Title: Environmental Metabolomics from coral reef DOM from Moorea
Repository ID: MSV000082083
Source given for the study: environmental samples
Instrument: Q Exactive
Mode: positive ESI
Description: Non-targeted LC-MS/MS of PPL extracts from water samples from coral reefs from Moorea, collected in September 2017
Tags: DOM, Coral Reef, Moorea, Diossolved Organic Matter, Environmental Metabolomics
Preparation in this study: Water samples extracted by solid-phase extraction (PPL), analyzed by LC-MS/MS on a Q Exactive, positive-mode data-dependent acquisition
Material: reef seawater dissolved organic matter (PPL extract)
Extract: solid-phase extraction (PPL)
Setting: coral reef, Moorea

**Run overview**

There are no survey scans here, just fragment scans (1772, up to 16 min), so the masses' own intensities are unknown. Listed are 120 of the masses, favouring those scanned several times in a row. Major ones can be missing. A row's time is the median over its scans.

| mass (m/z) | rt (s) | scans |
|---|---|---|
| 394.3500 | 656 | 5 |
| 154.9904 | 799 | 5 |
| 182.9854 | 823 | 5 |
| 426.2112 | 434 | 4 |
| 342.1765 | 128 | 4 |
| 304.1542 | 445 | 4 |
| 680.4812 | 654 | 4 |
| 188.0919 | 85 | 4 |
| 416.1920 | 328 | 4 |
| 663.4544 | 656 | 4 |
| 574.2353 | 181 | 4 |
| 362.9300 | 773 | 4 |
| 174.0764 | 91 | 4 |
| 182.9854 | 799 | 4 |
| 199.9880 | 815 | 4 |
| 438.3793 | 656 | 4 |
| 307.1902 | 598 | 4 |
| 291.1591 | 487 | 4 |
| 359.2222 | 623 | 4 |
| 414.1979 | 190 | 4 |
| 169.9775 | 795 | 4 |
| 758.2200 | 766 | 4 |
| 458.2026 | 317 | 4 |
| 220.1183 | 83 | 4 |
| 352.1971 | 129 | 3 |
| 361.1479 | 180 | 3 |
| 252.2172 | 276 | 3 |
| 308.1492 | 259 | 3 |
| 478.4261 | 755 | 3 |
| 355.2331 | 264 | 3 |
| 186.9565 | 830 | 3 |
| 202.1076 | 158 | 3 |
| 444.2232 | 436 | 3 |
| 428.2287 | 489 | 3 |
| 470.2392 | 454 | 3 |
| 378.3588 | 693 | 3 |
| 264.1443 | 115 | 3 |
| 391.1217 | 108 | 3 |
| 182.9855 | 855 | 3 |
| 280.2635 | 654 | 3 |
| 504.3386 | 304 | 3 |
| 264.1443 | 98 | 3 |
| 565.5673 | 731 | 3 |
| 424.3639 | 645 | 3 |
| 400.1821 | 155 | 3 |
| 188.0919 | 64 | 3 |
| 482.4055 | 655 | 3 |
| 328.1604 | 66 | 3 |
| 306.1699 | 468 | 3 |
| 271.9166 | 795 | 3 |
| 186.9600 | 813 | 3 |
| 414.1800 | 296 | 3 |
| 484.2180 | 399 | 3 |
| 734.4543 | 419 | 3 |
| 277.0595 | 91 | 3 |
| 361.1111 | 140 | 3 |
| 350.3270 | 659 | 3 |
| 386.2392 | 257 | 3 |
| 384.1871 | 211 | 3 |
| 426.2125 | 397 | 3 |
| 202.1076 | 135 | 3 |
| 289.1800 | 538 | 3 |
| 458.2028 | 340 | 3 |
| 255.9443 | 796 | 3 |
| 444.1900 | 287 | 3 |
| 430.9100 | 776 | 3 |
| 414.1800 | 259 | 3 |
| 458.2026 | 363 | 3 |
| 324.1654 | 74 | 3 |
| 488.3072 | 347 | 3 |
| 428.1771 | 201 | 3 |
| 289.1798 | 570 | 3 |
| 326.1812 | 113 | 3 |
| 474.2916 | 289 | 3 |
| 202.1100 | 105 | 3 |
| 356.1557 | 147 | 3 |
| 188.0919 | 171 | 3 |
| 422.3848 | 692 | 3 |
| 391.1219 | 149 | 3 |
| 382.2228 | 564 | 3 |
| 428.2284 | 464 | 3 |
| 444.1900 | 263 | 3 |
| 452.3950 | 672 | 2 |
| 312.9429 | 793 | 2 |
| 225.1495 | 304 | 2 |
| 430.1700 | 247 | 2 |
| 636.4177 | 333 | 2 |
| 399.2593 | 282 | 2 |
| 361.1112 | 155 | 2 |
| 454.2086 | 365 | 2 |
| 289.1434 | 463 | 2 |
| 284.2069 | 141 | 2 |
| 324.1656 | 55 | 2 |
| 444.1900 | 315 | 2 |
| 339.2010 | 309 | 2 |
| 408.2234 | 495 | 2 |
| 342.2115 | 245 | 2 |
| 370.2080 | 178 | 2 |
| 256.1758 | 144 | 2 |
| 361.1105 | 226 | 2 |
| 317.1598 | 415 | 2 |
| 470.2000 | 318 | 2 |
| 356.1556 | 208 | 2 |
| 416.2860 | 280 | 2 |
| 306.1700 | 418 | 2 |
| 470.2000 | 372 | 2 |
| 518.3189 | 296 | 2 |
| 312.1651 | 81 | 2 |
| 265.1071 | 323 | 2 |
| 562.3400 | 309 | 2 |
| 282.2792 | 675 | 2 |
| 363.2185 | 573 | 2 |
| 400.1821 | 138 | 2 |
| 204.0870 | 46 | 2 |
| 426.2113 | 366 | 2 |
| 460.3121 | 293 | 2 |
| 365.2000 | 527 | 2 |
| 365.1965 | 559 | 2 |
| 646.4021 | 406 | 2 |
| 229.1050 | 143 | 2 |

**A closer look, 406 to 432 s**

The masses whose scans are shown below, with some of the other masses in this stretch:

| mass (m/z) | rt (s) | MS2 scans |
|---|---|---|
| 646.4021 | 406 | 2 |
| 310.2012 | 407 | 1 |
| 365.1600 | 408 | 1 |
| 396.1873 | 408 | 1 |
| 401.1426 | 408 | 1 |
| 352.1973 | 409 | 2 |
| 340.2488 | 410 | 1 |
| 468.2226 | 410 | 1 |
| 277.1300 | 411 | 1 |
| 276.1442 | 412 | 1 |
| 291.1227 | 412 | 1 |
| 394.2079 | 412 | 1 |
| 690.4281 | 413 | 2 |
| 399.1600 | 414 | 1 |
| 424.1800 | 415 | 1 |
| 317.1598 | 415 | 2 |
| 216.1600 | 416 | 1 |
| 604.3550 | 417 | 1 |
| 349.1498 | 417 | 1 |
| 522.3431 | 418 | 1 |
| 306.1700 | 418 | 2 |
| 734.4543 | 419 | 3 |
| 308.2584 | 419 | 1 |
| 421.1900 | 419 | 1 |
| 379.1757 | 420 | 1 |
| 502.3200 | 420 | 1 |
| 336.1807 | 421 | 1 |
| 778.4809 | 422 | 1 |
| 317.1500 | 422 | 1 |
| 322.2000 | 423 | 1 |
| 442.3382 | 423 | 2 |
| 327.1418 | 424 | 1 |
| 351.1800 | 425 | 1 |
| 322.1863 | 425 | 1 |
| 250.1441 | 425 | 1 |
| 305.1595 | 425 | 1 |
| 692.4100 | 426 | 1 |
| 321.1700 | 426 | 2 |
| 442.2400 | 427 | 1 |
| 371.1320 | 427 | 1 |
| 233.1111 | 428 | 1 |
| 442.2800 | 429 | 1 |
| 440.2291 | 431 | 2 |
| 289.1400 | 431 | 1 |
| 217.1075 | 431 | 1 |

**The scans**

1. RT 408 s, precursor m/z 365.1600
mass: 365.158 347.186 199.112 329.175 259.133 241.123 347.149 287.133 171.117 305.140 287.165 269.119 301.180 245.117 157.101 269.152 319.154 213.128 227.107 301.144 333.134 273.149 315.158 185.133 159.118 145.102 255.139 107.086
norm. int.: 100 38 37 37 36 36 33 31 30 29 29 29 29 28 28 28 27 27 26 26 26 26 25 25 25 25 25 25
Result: C19H25O7+; most likely C19H24O7 as [M+H]+. No structure assigned.
Peaks:
- 365.158 C19H25O7+ precursor
- 347.149 C19H23O6+ (H2O lost)
- 333.134 C18H21O6+ (CH4O lost)
- 319.154 C18H23O5+ (CH2O2 lost)
- 305.140 C17H21O5+ (C2H4O2 lost)
- 301.144 C18H21O4+ (CH2O2 + H2O lost)
- 287.165 C18H23O3+ (CH2O4 lost)
- 273.149 C17H21O3+ (C2H4O4 lost)
- 259.133 C16H19O3+
- 255.139 C17H19O2+
- 245.117 C15H17O3+
- 241.123 C16H17O2+
- 227.107 C15H15O2+
- 213.128 C15H17O+
- 199.112 C14H15O+
- 185.133 C14H17+
- 171.117 C13H15+
- 159.118 C12H15+
- 157.101 C12H13+
- 145.102 C11H13+
- 107.086 C8H11+

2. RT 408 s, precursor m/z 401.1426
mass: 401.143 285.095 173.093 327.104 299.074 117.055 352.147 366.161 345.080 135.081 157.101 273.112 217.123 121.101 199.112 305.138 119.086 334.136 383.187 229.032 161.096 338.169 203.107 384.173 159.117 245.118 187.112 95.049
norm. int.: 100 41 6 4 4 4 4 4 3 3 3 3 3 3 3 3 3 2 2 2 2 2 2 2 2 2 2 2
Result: C16H26NaO10+; most likely C16H26O10 as [M+Na]+. No structure assigned. Another ion of the same compound would help confirm this.
Peaks:
- 401.143 C16H26NaO10+ precursor
- 345.080 C12H18NaO10+ (C4H8 lost)
- 299.074 C11H16NaO8+
- 285.095 C11H18NaO7+
- 245.118 C15H17O3+
- 229.032 C7H10NaO7+
- 217.123 C14H17O2+
- 203.107 C13H15O2+
- 199.112 C14H15O+
- 187.112 C13H15O+
- 173.093 C10H14NaO+
- 161.096 C11H13O+
- 159.117 C12H15+
- 157.101 C12H13+
- 135.081 C9H11O+
- 121.101 C9H13+
- 119.086 C9H11+
- 117.055 C5H9O3+
- 95.049 C6H7O+

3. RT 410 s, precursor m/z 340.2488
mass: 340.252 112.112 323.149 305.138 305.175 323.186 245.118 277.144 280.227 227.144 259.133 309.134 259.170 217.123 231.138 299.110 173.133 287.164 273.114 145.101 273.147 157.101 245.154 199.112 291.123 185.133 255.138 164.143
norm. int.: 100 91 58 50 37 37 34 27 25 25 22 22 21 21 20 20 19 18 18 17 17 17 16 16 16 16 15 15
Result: Mass differences fit C2H4O2 to 280.227. Fragments with one fitting formula: 164.143 C11H18N+, 112.112 C7H14N+.

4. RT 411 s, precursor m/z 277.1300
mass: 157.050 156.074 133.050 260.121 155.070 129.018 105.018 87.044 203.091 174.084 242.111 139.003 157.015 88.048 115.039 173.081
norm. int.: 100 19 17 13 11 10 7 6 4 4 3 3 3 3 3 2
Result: [M+H]+ of C12H20O7; a weak lead is Triethyl citrate, CCOC(=O)CC(O)(CC(=O)OCC)C(=O)OCC or something close to it.
Candidates for C12H20O7 [M+H]+, with the chance of each:
- Triethyl citrate, CCOC(=O)CC(O)(CC(=O)OCC)C(=O)OCC: 0.20
- other: 0.80
Peaks:
- 203.091 C9H15O5+ (C3H6O2 lost)
- 157.050 C7H9O4+
- 155.070 C8H11O3+
- 133.050 C5H9O4+
- 129.018 C5H5O4+
- 105.018 C3H5O4+
- 87.044 C4H7O2+

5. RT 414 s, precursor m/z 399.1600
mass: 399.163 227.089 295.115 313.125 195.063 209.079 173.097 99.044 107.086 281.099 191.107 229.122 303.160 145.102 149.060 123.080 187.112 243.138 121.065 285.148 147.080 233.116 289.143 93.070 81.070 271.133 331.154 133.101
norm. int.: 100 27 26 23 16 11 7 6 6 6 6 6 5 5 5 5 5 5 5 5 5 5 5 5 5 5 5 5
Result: Fragments with one fitting formula: 145.102 C11H13+, 133.101 C10H13+, 123.080 C8H11O+, 121.065 C8H9O+, 107.086 C8H11+, 99.044 C5H7O2+, 93.070 C7H9+, 81.070 C6H9+.

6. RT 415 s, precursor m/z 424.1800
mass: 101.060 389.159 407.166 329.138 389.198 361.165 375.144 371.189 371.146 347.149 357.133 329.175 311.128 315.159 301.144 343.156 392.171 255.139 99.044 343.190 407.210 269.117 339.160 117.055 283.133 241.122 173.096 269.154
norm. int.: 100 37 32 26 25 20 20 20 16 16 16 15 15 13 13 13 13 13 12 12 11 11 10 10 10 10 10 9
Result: Fragments with one fitting formula: 117.055 C5H9O3+, 101.060 C5H9O2+, 99.044 C5H7O2+.

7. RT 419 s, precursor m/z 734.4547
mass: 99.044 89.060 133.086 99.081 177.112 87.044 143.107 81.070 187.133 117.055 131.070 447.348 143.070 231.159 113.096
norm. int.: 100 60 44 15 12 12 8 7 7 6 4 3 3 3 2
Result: C33H68NO16+; most likely C33H64O16 as [M+NH4]+. No structure assigned.
Peaks:
- 187.133 C10H19O3+
- 177.112 C8H17O4+
- 143.107 C8H15O2+
- 133.086 C6H13O3+
- 117.055 C5H9O3+
- 99.081 C6H11O+
- 99.044 C5H7O2+
- 89.060 C4H9O2+
- 87.044 C4H7O2+
- 81.070 C6H9+

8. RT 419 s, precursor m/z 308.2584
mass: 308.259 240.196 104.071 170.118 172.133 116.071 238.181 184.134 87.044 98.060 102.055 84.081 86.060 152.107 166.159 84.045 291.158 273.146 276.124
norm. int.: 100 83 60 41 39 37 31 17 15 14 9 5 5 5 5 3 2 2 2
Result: Composition C19H34NO2+; not identified further.
Peaks:
- 308.259 C19H34NO2+ precursor
- 240.196 C14H26NO2+ (C5H8 lost)
- 238.181 C14H24NO2+ (C5H10 lost)
- 184.134 C10H18NO2+
- 172.133 C9H18NO2+
- 170.118 C9H16NO2+
- 166.159 C11H20N+
- 152.107 C9H14NO+
- 116.071 C5H10NO2+
- 104.071 C4H10NO2+
- 102.055 C4H8NO2+
- 98.060 C5H8NO+
- 87.044 C4H7O2+
- 86.060 C4H8NO+
- 84.081 C5H10N+

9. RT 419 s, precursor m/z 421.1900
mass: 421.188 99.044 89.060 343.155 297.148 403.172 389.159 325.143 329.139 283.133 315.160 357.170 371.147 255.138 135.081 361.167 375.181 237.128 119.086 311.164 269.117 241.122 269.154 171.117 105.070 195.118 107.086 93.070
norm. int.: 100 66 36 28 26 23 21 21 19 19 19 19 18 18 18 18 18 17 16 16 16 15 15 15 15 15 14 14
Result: Fragments with one fitting formula: 171.117 C13H15+, 135.081 C9H11O+, 119.086 C9H11+, 107.086 C8H11+, 105.070 C8H9+, 99.044 C5H7O2+, 93.070 C7H9+, 89.060 C4H9O2+. Possible markers: 89.060 (polyethylene glycol unit). Candidate ion formulas, none certain: C21H30N2O5P+ 0.18.

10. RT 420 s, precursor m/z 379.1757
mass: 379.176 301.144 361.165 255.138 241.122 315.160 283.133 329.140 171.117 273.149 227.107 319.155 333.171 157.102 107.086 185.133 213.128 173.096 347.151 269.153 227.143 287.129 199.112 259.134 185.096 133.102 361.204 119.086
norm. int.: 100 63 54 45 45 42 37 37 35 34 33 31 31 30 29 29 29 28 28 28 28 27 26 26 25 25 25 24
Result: Composition C20H27O7+; not identified further.
Peaks:
- 379.176 C20H27O7+ precursor
- 361.165 C20H25O6+ (H2O lost)
- 333.171 C19H25O5+ (CH2O2 lost)
- 329.140 C19H21O5+
- 319.155 C18H23O5+ (C2H4O2 lost)
- 315.160 C19H23O4+ (CH2O2 + H2O lost)
- 301.144 C18H21O4+ (C2H6O3 lost)
- 283.133 C18H19O3+
- 273.149 C17H21O3+
- 269.153 C18H21O2+
- 259.134 C16H19O3+
- 255.138 C17H19O2+
- 241.122 C16H17O2+
- 227.143 C16H19O+
- 227.107 C15H15O2+
- 213.128 C15H17O+
- 199.112 C14H15O+
- 185.133 C14H17+
- 185.096 C13H13O+
- 173.096 C12H13O+
- 171.117 C13H15+
- 157.102 C12H13+
- 133.102 C10H13+
- 119.086 C9H11+
- 107.086 C8H11+

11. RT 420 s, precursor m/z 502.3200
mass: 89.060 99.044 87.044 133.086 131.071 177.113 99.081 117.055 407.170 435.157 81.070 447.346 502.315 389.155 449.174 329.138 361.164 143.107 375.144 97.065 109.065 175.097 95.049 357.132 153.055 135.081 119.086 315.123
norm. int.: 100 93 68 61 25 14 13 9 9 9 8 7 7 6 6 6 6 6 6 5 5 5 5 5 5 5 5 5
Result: Candidate ion formulas, none certain: C26H48NO6S+ 0.74. If C26H48NO6S+: assigned product ions: 175.097 C8H15O4+, 153.055 C8H9O3+, 143.107 C8H15O2+, 135.081 C9H11O+, 131.071 C6H11O3+, 119.086 C9H11+, 117.055 C5H9O3+, 109.065 C7H9O+, 99.081 C6H11O+, 99.044 C5H7O2+, 97.065 C6H9O+, 95.049 C6H7O+, 87.044 C4H7O2+, 81.070 C6H9+.

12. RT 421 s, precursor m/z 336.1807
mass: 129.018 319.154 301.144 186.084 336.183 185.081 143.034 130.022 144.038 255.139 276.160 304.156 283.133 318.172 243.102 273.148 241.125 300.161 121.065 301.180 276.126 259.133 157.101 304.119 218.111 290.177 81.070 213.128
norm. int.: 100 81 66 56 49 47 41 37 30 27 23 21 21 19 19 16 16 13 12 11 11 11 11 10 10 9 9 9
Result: Composition C18H26NO5+; not identified further.
Peaks:
- 336.183 C18H26NO5+ precursor
- 319.154 C18H23O5+ (NH3 lost)
- 304.156 C17H22NO4+ (CH4O lost)
- 301.144 C18H21O4+ (H2O + NH3 lost)
- 300.161 C18H22NO3+ (2 H2O lost)
- 283.133 C18H19O3+ (2 H2O + NH3 lost)
- 276.160 C16H22NO3+ (C2H4O2 lost)
- 273.148 C17H21O3+ (CH5NO2 lost)
- 259.133 C16H19O3+ (C2H7NO2 lost)
- 255.139 C17H19O2+
- 243.102 C15H15O3+
- 213.128 C15H17O+
- 185.081 C9H13O4+
- 157.101 C12H13+
- 143.034 C6H7O4+
- 129.018 C5H5O4+
- 121.065 C8H9O+
- 81.070 C6H9+

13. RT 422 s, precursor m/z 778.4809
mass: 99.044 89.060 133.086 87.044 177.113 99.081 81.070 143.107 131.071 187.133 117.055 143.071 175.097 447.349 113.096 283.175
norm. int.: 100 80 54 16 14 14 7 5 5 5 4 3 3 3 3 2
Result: C35H72NO17+; most likely C35H68O17 as [M+NH4]+. No structure assigned.
Candidates for C35H68O17 [M+NH4]+, with the chance of each:
- C#CCOCCOCCOCCOCCOCCOCCOCCOCCOCCOCCOCCOCCOCCOCCOCCOCCO: 0.16
- other: 0.84
Peaks:
- 187.133 C10H19O3+
- 177.113 C8H17O4+
- 143.107 C8H15O2+
- 133.086 C6H13O3+
- 131.071 C6H11O3+
- 99.081 C6H11O+
- 99.044 C5H7O2+
- 89.060 C4H9O2+
- 87.044 C4H7O2+
- 81.070 C6H9+

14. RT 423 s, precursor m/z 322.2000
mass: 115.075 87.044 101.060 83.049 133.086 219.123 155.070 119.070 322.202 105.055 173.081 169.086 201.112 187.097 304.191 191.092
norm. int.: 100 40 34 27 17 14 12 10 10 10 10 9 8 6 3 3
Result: Composition C18H28NO4+; not identified further.
Peaks:
- 322.202 C18H28NO4+ precursor
- 201.112 C10H17O4+
- 187.097 C9H15O4+
- 173.081 C8H13O4+
- 169.086 C9H13O3+
- 155.070 C8H11O3+
- 119.070 C5H11O3+
- 115.075 C6H11O2+
- 105.055 C4H9O3+
- 101.060 C5H9O2+
- 87.044 C4H7O2+
- 83.049 C5H7O+

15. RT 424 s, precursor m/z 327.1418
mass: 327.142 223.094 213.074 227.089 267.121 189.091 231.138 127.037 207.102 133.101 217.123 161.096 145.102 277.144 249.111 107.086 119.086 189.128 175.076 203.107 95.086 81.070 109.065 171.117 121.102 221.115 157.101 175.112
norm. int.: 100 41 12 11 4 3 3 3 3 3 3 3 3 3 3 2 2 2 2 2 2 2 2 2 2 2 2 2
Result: C14H24NaO7+; most likely C14H24O7 as [M+Na]+. No structure assigned.
Peaks:
- 327.142 C14H24NaO7+ precursor
- 267.121 C12H20NaO5+ (C2H4O2 lost)
- 249.111 C14H17O4+
- 227.089 C9H16NaO5+
- 223.094 C10H16NaO4+
- 221.115 C11H18NaO3+
- 213.074 C8H14NaO5+
- 207.102 C12H15O3+
- 203.107 C13H15O2+
- 189.128 C13H17O+
- 189.091 C12H13O2+
- 175.112 C12H15O+
- 175.076 C11H11O2+
- 171.117 C13H15+
- 161.096 C11H13O+
- 157.101 C12H13+
- 145.102 C11H13+
- 133.101 C10H13+
- 127.037 C4H8NaO3+
- 121.102 C9H13+
- 119.086 C9H11+
- 109.065 C7H9O+
- 107.086 C8H11+
- 95.086 C7H11+
- 81.070 C6H9+

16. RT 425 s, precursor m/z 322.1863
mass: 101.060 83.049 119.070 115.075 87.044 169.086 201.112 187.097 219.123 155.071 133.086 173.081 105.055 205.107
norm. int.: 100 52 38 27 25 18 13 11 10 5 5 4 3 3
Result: Elutes with scan 15, and together they fit one molecule, C14H24O7, as [M+Na]+ there and [M+NH4]+ here. That would make the ion C14H28NO7+.
Peaks:
- 219.123 C10H19O5+
- 201.112 C10H17O4+
- 187.097 C9H15O4+
- 173.081 C8H13O4+
- 169.086 C9H13O3+
- 155.071 C8H11O3+
- 133.086 C6H13O3+
- 119.070 C5H11O3+
- 115.075 C6H11O2+
- 101.060 C5H9O2+
- 87.044 C4H7O2+
- 83.049 C5H7O+

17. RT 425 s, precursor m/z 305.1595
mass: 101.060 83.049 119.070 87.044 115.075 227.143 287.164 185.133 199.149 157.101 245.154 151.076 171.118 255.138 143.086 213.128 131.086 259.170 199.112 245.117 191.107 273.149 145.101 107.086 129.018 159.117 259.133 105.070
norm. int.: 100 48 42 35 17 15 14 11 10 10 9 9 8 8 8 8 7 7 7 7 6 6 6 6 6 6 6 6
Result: Appears at about the same time as scan 15, and the two masses fit one molecule, C14H24O7, as [M+Na]+ there and [M+H]+ here. So this ion is probably C14H25O7+.
Peaks:
- 191.107 C12H15O2+
- 171.118 C13H15+
- 159.117 C12H15+
- 157.101 C12H13+
- 151.076 C9H11O2+
- 145.101 C11H13+
- 143.086 C11H11+
- 131.086 C10H11+
- 129.018 C5H5O4+
- 119.070 C5H11O3+
- 115.075 C6H11O2+
- 107.086 C8H11+
- 105.070 C8H9+
- 101.060 C5H9O2+
- 87.044 C4H7O2+
- 83.049 C5H7O+

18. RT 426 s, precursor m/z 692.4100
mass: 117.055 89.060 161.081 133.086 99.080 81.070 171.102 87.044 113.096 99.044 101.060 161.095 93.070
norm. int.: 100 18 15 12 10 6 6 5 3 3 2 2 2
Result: C30H62NO16+; most likely C30H58O16 as [M+NH4]+. No structure assigned.
Peaks:
- 171.102 C9H15O3+
- 161.081 C7H13O4+
- 133.086 C6H13O3+
- 117.055 C5H9O3+
- 99.080 C6H11O+
- 89.060 C4H9O2+
- 87.044 C4H7O2+
- 81.070 C6H9+

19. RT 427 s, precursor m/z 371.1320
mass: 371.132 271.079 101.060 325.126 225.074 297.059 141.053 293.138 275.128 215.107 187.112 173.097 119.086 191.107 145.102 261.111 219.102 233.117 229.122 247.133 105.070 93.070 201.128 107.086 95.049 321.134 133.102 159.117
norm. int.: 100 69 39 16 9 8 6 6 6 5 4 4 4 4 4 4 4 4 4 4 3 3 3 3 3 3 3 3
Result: C15H24NaO9+; most likely C15H24O9 as [M+Na]+. No structure assigned. Class: Carboxylic acids and derivatives.
Peaks:
- 371.132 C15H24NaO9+ precursor
- 325.126 C14H22NaO7+ (CH2O2 lost)
- 297.059 C11H14NaO8+ (C4H10O lost)
- 271.079 C10H16NaO7+
- 233.117 C14H17O3+
- 225.074 C9H14NaO5+
- 219.102 C13H15O3+
- 215.107 C14H15O2+
- 201.128 C14H17O+
- 191.107 C12H15O2+
- 187.112 C13H15O+
- 173.097 C12H13O+
- 159.117 C12H15+
- 145.102 C11H13+
- 141.053 C5H10NaO3+
- 133.102 C10H13+
- 119.086 C9H11+
- 107.086 C8H11+
- 105.070 C8H9+
- 101.060 C5H9O2+
- 95.049 C6H7O+
- 93.070 C7H9+

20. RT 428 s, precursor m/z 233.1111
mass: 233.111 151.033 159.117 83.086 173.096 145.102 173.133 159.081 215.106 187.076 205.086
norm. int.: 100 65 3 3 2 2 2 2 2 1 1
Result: C13H17N2S+; most likely C13H16N2S as [M+H]+. No structure assigned.
Candidates for C13H16N2S [M+H]+, with the chance of each:
- N-Cyclohexyl-1,3-benzothiazol-2-amine, c1ccc2sc(NC3CCCCC3)nc2c1: 0.32
- other: 0.68
Peaks:
- 233.111 C13H17N2S+ precursor
- 159.117 C12H15+ (CH2N2S lost)
- 151.033 C7H7N2S+ (C6H10 lost)
- 83.086 C6H11+

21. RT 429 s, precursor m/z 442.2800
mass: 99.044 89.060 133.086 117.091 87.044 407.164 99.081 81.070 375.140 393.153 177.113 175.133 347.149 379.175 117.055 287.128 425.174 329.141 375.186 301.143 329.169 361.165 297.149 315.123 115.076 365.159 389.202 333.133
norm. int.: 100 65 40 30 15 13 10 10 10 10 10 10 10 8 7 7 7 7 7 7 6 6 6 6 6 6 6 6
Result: Best ion formula, uncertain: C23H40NO7+. This spectrum alone may not be enough to confirm it.
Peaks:
- 177.113 C8H17O4+
- 175.133 C9H19O3+
- 133.086 C6H13O3+
- 117.091 C6H13O2+
- 117.055 C5H9O3+
- 115.076 C6H11O2+
- 99.081 C6H11O+
- 99.044 C5H7O2+
- 89.060 C4H9O2+
- 87.044 C4H7O2+
- 81.070 C6H9+

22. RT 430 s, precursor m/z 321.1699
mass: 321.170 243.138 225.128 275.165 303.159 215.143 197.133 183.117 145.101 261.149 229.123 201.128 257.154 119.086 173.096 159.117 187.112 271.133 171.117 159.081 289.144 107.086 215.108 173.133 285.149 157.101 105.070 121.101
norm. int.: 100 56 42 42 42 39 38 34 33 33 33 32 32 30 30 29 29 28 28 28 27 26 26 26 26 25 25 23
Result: Composition C18H25O5+; not identified further.
Peaks:
- 321.170 C18H25O5+ precursor
- 303.159 C18H23O4+ (H2O lost)
- 289.144 C17H21O4+ (CH4O lost)
- 285.149 C18H21O3+ (2 H2O lost)
- 275.165 C17H23O3+ (CH2O2 lost)
- 271.133 C17H19O3+
- 261.149 C16H21O3+ (C2H4O2 lost)
- 257.154 C17H21O2+ (CH2O2 + H2O lost)
- 243.138 C16H19O2+ (C2H6O3 lost)
- 229.123 C15H17O2+ (C3H8O3 lost)
- 225.128 C16H17O+
- 215.143 C15H19O+
- 215.108 C14H15O2+
- 201.128 C14H17O+
- 197.133 C15H17+
- 187.112 C13H15O+
- 183.117 C14H15+
- 173.133 C13H17+
- 173.096 C12H13O+
- 171.117 C13H15+
- 159.117 C12H15+
- 159.081 C11H11O+
- 157.101 C12H13+
- 145.101 C11H13+
- 121.101 C9H13+
- 119.086 C9H11+
- 107.086 C8H11+
- 105.070 C8H9+

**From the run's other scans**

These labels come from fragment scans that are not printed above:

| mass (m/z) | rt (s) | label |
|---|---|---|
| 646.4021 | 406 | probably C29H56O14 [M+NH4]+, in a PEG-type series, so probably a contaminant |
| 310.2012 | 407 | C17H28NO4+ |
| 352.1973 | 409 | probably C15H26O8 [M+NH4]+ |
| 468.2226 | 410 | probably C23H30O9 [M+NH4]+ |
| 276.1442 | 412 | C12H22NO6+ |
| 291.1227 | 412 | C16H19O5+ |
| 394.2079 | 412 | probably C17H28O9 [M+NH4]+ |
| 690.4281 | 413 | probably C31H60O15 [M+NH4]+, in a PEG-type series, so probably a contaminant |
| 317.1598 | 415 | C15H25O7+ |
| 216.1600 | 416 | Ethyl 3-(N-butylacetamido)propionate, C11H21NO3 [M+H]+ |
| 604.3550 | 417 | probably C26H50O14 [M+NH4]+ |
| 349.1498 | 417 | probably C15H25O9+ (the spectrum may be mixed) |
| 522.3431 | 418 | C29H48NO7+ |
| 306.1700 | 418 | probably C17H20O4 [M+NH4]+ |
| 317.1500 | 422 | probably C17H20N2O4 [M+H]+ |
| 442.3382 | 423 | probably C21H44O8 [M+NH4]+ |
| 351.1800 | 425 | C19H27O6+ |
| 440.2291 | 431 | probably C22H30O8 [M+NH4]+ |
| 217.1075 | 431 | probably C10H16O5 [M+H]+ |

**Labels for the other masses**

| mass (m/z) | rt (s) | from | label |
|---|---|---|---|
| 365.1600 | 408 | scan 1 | probably C19H24O7 [M+H]+ |
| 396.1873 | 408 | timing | probably [M+NH4]+ of the molecule that gives 401.1426 (C16H26O10) |
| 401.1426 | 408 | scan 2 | probably C16H26O10 [M+Na]+ |
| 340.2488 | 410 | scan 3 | unknown |
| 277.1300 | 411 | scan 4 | tentatively Triethyl citrate or an isomer, C12H20O7 [M+H]+, usually a lab contaminant |
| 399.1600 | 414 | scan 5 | unknown |
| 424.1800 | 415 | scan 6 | unknown |
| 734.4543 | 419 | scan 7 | probably C33H64O16 [M+NH4]+, in a PEG-type series, so probably a contaminant |
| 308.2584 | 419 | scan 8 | C19H34NO2+ |
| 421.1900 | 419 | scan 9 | unknown |
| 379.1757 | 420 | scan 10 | C20H27O7+ |
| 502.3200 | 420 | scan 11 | unknown |
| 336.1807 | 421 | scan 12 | C18H26NO5+ |
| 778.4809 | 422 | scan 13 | probably C35H68O17 [M+NH4]+, in a PEG-type series, so probably a contaminant |
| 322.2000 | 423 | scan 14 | C18H28NO4+ |
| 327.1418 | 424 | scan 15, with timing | probably [M+Na]+ of the molecule that gives 305.1595 (C14H24O7) |
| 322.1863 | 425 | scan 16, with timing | probably [M+NH4]+ of the molecule that gives 305.1595 (C14H24O7) |
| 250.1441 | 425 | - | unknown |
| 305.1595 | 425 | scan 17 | probably C14H24O7 [M+H]+ |
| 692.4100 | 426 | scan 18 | probably C30H58O16 [M+NH4]+ |
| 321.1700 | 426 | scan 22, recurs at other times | C18H25O5+ (perhaps background, or a peak's tail) |
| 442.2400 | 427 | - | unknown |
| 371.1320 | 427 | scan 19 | probably C15H24O9 [M+Na]+ |
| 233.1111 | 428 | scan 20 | probably C13H16N2S [M+H]+ |
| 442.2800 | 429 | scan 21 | tentatively C23H40NO7+ |
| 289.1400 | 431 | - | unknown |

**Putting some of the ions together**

- At 408 s, 2 masses probably come from one molecule, C16H26O10: 401.1426 [M+Na]+ and 396.1873 [M+NH4]+.
- At 425 s, 3 masses probably come from one molecule, C14H24O7: 305.1595 [M+H]+, 327.1418 [M+Na]+ and 322.1863 [M+NH4]+.